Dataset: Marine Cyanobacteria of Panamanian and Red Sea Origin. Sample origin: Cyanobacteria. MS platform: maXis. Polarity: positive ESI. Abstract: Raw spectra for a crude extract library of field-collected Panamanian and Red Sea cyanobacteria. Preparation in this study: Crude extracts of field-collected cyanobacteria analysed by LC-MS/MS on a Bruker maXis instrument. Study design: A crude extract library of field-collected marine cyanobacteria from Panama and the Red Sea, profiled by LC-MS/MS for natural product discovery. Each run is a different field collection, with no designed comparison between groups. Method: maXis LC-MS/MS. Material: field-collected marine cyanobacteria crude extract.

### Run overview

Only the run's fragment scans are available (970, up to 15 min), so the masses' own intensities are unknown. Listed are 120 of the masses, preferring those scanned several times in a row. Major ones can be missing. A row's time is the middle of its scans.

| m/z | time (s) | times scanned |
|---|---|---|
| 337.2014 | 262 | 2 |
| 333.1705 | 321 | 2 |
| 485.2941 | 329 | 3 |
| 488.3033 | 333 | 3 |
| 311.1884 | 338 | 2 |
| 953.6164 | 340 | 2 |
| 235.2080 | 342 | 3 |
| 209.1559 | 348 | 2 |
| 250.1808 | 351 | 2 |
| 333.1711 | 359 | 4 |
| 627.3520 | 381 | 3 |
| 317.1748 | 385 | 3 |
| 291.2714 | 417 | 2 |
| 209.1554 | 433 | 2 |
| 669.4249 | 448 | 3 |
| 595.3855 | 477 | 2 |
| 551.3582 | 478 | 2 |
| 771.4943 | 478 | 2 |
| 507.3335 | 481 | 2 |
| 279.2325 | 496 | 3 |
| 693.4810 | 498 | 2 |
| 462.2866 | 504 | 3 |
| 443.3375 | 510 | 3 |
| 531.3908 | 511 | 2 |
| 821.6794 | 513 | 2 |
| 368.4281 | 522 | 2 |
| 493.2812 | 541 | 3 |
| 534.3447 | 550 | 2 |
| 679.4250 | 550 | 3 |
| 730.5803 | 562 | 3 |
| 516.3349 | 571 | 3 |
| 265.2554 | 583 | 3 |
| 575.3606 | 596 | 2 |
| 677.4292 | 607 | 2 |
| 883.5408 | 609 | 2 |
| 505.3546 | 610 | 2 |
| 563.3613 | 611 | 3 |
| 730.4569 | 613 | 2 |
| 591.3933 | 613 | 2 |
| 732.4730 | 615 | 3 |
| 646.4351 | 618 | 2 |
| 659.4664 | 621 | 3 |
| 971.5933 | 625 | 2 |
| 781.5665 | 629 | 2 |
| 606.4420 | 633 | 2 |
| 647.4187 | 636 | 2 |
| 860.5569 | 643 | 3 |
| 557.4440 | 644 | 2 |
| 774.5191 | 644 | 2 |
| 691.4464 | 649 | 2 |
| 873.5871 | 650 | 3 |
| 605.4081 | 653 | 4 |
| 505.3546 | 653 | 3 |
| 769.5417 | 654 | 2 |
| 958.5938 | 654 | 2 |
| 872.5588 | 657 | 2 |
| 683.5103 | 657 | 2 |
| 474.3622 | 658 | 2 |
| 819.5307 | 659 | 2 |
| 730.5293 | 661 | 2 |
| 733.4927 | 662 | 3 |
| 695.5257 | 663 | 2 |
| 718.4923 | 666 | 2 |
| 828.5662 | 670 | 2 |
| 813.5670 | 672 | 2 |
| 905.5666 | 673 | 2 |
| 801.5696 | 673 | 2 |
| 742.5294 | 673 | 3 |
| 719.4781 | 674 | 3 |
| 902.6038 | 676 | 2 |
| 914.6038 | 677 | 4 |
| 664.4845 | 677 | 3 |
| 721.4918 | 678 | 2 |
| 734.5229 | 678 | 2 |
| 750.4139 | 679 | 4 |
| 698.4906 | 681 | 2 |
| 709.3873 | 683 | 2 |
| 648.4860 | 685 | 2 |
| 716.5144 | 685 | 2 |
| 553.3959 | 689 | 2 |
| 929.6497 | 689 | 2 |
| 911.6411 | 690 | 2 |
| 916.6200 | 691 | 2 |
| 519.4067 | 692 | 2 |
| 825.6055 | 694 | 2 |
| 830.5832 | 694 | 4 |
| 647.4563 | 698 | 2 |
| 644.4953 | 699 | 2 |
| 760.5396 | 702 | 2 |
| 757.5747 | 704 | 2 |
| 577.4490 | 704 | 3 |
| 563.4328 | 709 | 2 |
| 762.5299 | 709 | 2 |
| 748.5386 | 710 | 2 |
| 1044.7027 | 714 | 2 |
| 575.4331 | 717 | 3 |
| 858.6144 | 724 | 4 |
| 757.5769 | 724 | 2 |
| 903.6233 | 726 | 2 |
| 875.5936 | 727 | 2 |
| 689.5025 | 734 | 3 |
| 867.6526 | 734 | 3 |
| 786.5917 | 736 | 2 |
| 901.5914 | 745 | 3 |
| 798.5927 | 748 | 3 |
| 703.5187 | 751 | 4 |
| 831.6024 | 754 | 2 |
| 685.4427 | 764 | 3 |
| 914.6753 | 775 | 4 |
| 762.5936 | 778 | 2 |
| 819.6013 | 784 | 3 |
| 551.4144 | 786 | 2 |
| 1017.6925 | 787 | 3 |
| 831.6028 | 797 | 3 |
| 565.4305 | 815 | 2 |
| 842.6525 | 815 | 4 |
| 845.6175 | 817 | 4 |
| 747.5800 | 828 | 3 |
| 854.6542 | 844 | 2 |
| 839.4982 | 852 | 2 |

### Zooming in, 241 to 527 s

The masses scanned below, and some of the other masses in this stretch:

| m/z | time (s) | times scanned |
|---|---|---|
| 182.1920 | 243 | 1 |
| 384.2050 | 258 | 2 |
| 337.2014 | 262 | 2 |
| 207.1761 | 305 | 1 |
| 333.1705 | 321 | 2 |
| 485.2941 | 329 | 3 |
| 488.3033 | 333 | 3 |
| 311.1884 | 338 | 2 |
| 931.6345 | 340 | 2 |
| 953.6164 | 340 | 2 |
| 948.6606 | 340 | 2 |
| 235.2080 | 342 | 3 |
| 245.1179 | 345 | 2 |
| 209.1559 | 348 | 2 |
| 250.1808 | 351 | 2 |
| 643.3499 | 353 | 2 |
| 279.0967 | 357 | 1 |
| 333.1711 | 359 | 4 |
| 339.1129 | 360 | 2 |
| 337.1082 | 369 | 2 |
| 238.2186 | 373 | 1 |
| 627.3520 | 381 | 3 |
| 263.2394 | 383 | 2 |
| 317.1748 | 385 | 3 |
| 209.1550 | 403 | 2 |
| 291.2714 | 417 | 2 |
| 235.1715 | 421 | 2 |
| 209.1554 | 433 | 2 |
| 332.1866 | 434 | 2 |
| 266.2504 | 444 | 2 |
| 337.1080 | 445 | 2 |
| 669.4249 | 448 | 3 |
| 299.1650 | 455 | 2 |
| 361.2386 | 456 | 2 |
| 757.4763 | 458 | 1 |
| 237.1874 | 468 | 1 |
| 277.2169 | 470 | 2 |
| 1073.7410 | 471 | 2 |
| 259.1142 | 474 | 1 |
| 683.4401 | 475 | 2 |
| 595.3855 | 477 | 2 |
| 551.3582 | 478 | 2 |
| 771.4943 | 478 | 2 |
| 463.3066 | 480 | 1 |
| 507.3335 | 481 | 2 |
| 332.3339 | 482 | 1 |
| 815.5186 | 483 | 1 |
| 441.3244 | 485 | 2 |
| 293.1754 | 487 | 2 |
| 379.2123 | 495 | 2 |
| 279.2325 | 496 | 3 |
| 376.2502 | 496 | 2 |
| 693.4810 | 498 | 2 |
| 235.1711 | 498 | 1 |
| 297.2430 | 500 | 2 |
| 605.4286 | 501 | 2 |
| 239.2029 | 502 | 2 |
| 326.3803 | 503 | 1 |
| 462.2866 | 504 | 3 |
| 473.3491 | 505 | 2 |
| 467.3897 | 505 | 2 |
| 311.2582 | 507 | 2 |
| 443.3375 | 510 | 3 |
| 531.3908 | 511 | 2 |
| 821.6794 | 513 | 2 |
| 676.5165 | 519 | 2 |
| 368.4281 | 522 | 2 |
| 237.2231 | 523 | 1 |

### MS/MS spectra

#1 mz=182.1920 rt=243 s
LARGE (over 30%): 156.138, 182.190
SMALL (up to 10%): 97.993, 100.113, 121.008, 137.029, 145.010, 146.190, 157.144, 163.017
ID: Tentative composition C12H24N+.

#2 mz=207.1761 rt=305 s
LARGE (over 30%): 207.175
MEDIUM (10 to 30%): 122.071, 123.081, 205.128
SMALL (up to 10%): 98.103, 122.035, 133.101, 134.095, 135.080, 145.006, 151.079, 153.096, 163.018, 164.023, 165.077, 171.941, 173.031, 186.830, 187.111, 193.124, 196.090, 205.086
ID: Tentative composition C14H23O+.

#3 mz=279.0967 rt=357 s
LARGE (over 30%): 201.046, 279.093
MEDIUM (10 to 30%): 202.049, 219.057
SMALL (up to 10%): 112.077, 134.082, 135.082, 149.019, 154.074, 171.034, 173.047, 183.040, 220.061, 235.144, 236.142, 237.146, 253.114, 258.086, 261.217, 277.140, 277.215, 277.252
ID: Tentatively Triphenylphosphine oxide, O=P(c1ccccc1)(c1ccccc1)c1ccccc1 (C18H15OP, [M+H]+).
Peak assignments:
  201.046: C12H10OP+ loss of C6H6
  279.093: C18H16OP+ precursor
Chance of each structure for C18H15OP [M+H]+:
  Triphenylphosphine oxide, O=P(c1ccccc1)(c1ccccc1)c1ccccc1: 58%
  none of these: 42%

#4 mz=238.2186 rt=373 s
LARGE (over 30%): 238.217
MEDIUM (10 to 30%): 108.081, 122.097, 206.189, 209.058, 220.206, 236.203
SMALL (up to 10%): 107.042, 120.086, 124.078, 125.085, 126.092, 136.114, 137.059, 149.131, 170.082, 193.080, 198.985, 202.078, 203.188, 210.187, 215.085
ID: Tentative composition C15H28NO+.

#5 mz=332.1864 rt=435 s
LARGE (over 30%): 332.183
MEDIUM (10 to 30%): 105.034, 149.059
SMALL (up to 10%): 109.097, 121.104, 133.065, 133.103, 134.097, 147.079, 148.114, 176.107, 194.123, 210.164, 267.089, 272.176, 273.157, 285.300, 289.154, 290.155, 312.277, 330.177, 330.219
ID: Tentative composition C19H26NO4+.
Peak assignments:
  105.034: C7H5O+
  133.065: C9H9O+
  134.097: C9H12N+
  147.079: C10H11O+
  148.114: C10H14N+
  149.059: C9H9O2+
  176.107: C11H14NO+

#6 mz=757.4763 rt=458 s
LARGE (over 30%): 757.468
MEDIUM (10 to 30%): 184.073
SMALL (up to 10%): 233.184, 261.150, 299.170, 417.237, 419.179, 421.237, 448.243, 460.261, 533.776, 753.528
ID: Tentatively the lipid PS 33:5 (C39H66NO10P, [M+NH4]+).
Peak assignments:
  184.073: C5H15NO4P+
  233.184: C11H25N2O3+
  448.243: C21H39NO7P+
  757.468: C39H70N2O10P+ precursor

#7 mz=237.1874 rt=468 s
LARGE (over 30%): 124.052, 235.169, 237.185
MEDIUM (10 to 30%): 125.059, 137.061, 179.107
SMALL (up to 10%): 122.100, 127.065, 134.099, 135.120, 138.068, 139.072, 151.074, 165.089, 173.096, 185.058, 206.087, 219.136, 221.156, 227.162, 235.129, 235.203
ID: Likely formula C15H24O2 ([M+H]+, ion C15H25O2+).
Peak assignments:
  125.059: C7H9O2+
  137.061: C8H9O2+
  151.074: C9H11O2+ loss of C6H14
  179.107: C11H15O2+ loss of C4H10
  221.156: C14H21O2+ loss of CH4
  237.185: C15H25O2+ precursor
Chance of each structure for C15H24O2 [M+H]+:
  CCCCCCCCCc1cc(=O)cc(C)o1 (in silico): 5%
  4-methyl-6-nonylpyran-2-one, CCCCCCCCCc1cc(C)cc(=O)o1: 5%
  none of these: 90%

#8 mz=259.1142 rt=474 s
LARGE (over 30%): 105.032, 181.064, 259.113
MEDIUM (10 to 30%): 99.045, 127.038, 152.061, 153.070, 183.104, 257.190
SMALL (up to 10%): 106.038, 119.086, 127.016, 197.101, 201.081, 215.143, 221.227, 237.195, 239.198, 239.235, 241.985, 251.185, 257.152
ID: Tentative composition C19H15O+. This scan alone may not settle the call.

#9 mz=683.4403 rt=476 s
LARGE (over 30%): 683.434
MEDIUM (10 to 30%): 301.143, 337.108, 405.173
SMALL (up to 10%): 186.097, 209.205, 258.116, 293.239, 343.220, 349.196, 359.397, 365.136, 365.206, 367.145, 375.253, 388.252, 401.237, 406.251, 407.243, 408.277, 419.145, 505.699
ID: Tentative composition C35H64NaO11+. This ion alone may not settle the call.

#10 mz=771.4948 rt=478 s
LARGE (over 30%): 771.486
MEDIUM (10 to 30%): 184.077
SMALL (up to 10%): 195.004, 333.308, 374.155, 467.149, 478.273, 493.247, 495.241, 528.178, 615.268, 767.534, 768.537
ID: Tentatively the lipid PS 34:5 (C40H68NO10P, [M+NH4]+).
Peak assignments:
  184.077: C12H10NO+
  333.308: C18H41N2O3+
  771.486: C40H72N2O10P+ precursor

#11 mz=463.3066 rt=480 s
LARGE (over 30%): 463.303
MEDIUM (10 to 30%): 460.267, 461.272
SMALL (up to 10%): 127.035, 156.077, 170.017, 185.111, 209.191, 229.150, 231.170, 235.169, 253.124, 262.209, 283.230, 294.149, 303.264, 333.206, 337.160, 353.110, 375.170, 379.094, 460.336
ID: Tentative composition C27H43O6+. This scan alone may not settle the call.

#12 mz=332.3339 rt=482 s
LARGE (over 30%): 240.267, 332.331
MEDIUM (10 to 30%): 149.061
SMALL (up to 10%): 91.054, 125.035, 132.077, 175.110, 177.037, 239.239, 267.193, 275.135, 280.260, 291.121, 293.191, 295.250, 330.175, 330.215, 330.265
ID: [M]+ of C23H42N; probably Benzyl-dimethyl-tetradecylammonium, CCCCCCCCCCCCCC[N+](C)(C)Cc1ccccc1 or a near isomer.

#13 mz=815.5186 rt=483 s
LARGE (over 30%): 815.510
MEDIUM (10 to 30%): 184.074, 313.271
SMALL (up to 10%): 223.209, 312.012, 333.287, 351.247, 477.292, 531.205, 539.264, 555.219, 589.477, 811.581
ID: Tentative composition C42H76N2O11P+.
Peak assignments:
  313.271: C19H37O3+
  815.510: C42H76N2O11P+ precursor

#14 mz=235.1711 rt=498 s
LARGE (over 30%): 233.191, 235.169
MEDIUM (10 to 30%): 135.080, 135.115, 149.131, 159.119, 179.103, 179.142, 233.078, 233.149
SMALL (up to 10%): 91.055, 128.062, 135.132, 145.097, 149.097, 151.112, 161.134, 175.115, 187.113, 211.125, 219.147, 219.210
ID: Tentative composition C15H23O2+. This scan alone may not settle the call.

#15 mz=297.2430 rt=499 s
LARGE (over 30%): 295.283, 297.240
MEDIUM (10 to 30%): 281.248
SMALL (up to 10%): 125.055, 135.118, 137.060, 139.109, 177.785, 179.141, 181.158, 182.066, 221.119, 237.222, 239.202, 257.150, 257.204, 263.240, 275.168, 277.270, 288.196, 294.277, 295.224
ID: Tentative composition C18H33O3+. This scan alone may not settle the call.

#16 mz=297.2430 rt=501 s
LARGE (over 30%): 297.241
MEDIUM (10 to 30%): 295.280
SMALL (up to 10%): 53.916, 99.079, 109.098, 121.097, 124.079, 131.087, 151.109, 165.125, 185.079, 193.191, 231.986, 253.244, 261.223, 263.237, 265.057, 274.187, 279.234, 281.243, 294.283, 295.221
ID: Tentative composition C18H33O3+.

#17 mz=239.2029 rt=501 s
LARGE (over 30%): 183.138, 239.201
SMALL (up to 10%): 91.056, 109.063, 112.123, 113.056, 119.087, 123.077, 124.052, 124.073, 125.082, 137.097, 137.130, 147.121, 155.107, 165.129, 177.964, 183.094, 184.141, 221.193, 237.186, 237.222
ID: Tentative composition C15H27O2+.
Peak assignments:
  91.056: C7H7+
  109.063: C7H9O+
  119.087: C9H11+
  137.097: C9H13O+
  155.107: C9H15O2+ loss of C6H12
  165.129: C11H17O+ loss of C4H10O
  183.138: C11H19O2+ loss of C4H8
  239.201: C15H27O2+ precursor

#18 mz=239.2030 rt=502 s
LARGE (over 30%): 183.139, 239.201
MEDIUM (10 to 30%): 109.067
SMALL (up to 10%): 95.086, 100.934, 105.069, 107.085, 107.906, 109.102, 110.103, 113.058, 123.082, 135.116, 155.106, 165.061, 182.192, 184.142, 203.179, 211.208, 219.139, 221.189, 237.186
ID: Tentative composition C15H27O2+.
Peak assignments:
  95.086: C7H11+
  105.069: C8H9+
  107.085: C8H11+
  109.067: C7H9O+
  109.102: C8H13+
  113.058: C6H9O2+
  123.082: C8H11O+
  135.116: C10H15+
  155.106: C9H15O2+ loss of C6H12
  183.139: C11H19O2+ loss of C4H8
  203.179: C15H23+ loss of 2 H2O
  211.208: C14H27O+ loss of CO
  221.189: C15H25O+ loss of H2O
  239.201: C15H27O2+ precursor

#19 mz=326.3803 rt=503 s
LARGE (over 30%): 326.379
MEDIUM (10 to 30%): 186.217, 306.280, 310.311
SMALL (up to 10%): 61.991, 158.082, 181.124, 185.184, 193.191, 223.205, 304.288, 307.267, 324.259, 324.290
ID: Tentative composition C22H48N+.

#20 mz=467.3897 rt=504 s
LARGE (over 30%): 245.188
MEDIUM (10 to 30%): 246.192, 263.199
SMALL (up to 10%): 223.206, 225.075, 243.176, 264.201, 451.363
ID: Tentative composition C30H52NaO2+. This scan alone may not settle the call.

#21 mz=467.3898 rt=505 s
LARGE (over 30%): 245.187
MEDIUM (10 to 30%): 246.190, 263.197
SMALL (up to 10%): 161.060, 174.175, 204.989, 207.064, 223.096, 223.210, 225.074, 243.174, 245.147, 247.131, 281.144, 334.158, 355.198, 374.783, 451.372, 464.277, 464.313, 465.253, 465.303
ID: Tentative composition C30H52NaO2+. This scan alone may not settle the call.
Peak assignments:
  245.187: C15H26NaO+
  263.197: C15H28NaO2+

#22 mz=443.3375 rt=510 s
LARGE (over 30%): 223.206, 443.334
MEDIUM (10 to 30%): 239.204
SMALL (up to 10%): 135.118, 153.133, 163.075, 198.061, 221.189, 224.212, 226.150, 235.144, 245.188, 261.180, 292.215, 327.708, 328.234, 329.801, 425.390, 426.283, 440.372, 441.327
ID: Tentative composition C23H48NaO6+. This ion alone may not settle the call.

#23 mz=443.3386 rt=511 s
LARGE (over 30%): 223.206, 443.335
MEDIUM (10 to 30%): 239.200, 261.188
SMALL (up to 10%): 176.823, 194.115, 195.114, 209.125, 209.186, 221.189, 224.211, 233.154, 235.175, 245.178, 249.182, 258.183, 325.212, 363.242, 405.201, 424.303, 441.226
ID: Tentative composition C23H48NaO6+. This ion alone may not settle the call.
Peak assignments:
  209.186: C12H26NaO+
  223.206: C15H27O+
  443.335: C23H48NaO6+ precursor

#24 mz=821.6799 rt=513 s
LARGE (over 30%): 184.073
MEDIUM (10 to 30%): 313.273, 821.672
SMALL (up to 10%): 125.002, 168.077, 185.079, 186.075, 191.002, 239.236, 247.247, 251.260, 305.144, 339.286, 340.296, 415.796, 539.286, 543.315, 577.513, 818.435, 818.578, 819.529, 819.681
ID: Tentatively the lipid PC 37:0 (C45H90NO8P, [M+NH4]+). This scan alone may not settle the call.
Peak assignments:
  168.077: C5H15NO3P+
  184.073: C5H15NO4P+
  239.236: C16H31O+
  339.286: C21H39O3+
  821.672: C45H94N2O8P+ precursor

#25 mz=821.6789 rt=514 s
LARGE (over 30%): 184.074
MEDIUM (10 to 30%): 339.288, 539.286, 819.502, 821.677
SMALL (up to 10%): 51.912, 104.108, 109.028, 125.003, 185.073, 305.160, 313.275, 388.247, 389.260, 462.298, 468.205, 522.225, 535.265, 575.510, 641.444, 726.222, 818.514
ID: Tentatively the lipid PC 37:0 (C45H90NO8P, [M+NH4]+).
Peak assignments:
  104.108: C5H14NO+
  109.028: C6H5O2+
  339.288: C21H39O3+
  821.677: C45H94N2O8P+ precursor

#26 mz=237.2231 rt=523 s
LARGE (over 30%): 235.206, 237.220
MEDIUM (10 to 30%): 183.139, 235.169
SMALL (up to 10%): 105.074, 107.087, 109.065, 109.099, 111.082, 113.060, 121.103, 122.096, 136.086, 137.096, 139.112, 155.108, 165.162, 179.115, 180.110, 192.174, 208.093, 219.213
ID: Tentative composition C16H29O+.

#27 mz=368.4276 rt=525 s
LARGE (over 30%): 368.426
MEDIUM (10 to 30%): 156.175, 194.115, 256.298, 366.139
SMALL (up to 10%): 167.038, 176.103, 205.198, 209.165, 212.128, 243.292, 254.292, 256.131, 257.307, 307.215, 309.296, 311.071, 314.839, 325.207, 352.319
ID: Tentatively methyltrioctylammonium, CCCCCCCC[N+](C)(CCCCCCCC)CCCCCCCC (C25H54N, [M]+).

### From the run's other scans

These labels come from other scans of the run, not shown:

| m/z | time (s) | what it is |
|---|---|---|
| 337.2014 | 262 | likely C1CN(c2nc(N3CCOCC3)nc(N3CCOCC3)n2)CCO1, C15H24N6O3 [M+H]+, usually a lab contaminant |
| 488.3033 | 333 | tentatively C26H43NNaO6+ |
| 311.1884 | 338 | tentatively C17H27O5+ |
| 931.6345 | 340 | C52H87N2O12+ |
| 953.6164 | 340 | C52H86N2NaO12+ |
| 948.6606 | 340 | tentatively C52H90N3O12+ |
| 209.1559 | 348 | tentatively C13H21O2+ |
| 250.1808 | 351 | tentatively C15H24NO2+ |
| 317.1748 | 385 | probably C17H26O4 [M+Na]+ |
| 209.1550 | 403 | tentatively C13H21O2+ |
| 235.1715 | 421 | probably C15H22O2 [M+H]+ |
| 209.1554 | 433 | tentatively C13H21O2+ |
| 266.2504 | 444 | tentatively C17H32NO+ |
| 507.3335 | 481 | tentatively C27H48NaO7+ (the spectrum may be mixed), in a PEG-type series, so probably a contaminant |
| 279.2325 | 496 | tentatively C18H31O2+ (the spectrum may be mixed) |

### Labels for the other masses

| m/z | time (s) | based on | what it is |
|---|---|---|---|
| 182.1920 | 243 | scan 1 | tentatively C12H24N+ |
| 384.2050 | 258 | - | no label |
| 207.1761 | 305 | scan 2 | tentatively C14H23O+ |
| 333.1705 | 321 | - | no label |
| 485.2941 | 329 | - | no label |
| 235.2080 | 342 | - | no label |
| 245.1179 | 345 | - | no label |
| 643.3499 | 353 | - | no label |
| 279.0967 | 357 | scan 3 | tentatively Triphenylphosphine oxide, C18H15OP [M+H]+, usually a lab contaminant |
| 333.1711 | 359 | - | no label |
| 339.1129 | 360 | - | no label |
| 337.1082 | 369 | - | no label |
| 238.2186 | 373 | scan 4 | tentatively C15H28NO+ |
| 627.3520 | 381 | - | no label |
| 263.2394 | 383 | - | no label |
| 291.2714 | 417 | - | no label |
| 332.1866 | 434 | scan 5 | tentatively C19H26NO4+ |
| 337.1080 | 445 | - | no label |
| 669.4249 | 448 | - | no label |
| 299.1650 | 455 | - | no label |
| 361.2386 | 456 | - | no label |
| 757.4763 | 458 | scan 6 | tentatively PS 33:5, C39H66NO10P [M+NH4]+ |
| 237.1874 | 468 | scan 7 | probably C15H24O2 [M+H]+ |
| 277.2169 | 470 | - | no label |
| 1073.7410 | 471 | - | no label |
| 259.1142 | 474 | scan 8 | tentatively C19H15O+ |
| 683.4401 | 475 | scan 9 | tentatively C35H64NaO11+, in a PEG-type series, so probably a contaminant |
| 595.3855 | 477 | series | likely an ethoxylated polymer, one of a series with steps of C2H4O |
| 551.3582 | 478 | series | likely an ethoxylated polymer, one of a series with steps of C2H4O |
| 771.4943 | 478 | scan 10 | tentatively PS 34:5, C40H68NO10P [M+NH4]+ |
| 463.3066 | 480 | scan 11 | tentatively C27H43O6+, in a PEG-type series, so probably a contaminant |
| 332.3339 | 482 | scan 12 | likely Benzyl-dimethyl-tetradecylammonium or an isomer, C23H42N [M]+, usually a lab contaminant |
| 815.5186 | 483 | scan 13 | tentatively C42H76N2O11P+ |
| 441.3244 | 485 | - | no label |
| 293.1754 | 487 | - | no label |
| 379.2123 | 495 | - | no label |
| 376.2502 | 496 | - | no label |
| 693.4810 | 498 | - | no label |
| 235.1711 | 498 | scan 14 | tentatively C15H23O2+ |
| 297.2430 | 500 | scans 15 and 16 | tentatively C18H33O3+ |
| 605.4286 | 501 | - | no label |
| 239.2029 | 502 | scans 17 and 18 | tentatively C15H27O2+ |
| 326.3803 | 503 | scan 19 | tentatively C22H48N+ |
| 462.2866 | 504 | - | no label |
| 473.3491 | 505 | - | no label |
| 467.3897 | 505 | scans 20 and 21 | tentatively C30H52NaO2+ |
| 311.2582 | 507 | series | likely an ethoxylated polymer, one of a series with steps of C2H4O |
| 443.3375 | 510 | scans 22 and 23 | tentatively C23H48NaO6+, in a PEG-type series, so probably a contaminant |
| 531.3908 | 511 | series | likely an ethoxylated polymer, one of a series with steps of C2H4O |
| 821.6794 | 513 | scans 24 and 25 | tentatively PC 37:0, C45H90NO8P [M+NH4]+ |
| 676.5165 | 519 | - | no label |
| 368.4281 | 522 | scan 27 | tentatively methyltrioctylammonium, C25H54N [M]+, usually a lab contaminant |
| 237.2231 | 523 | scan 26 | tentatively C16H29O+ |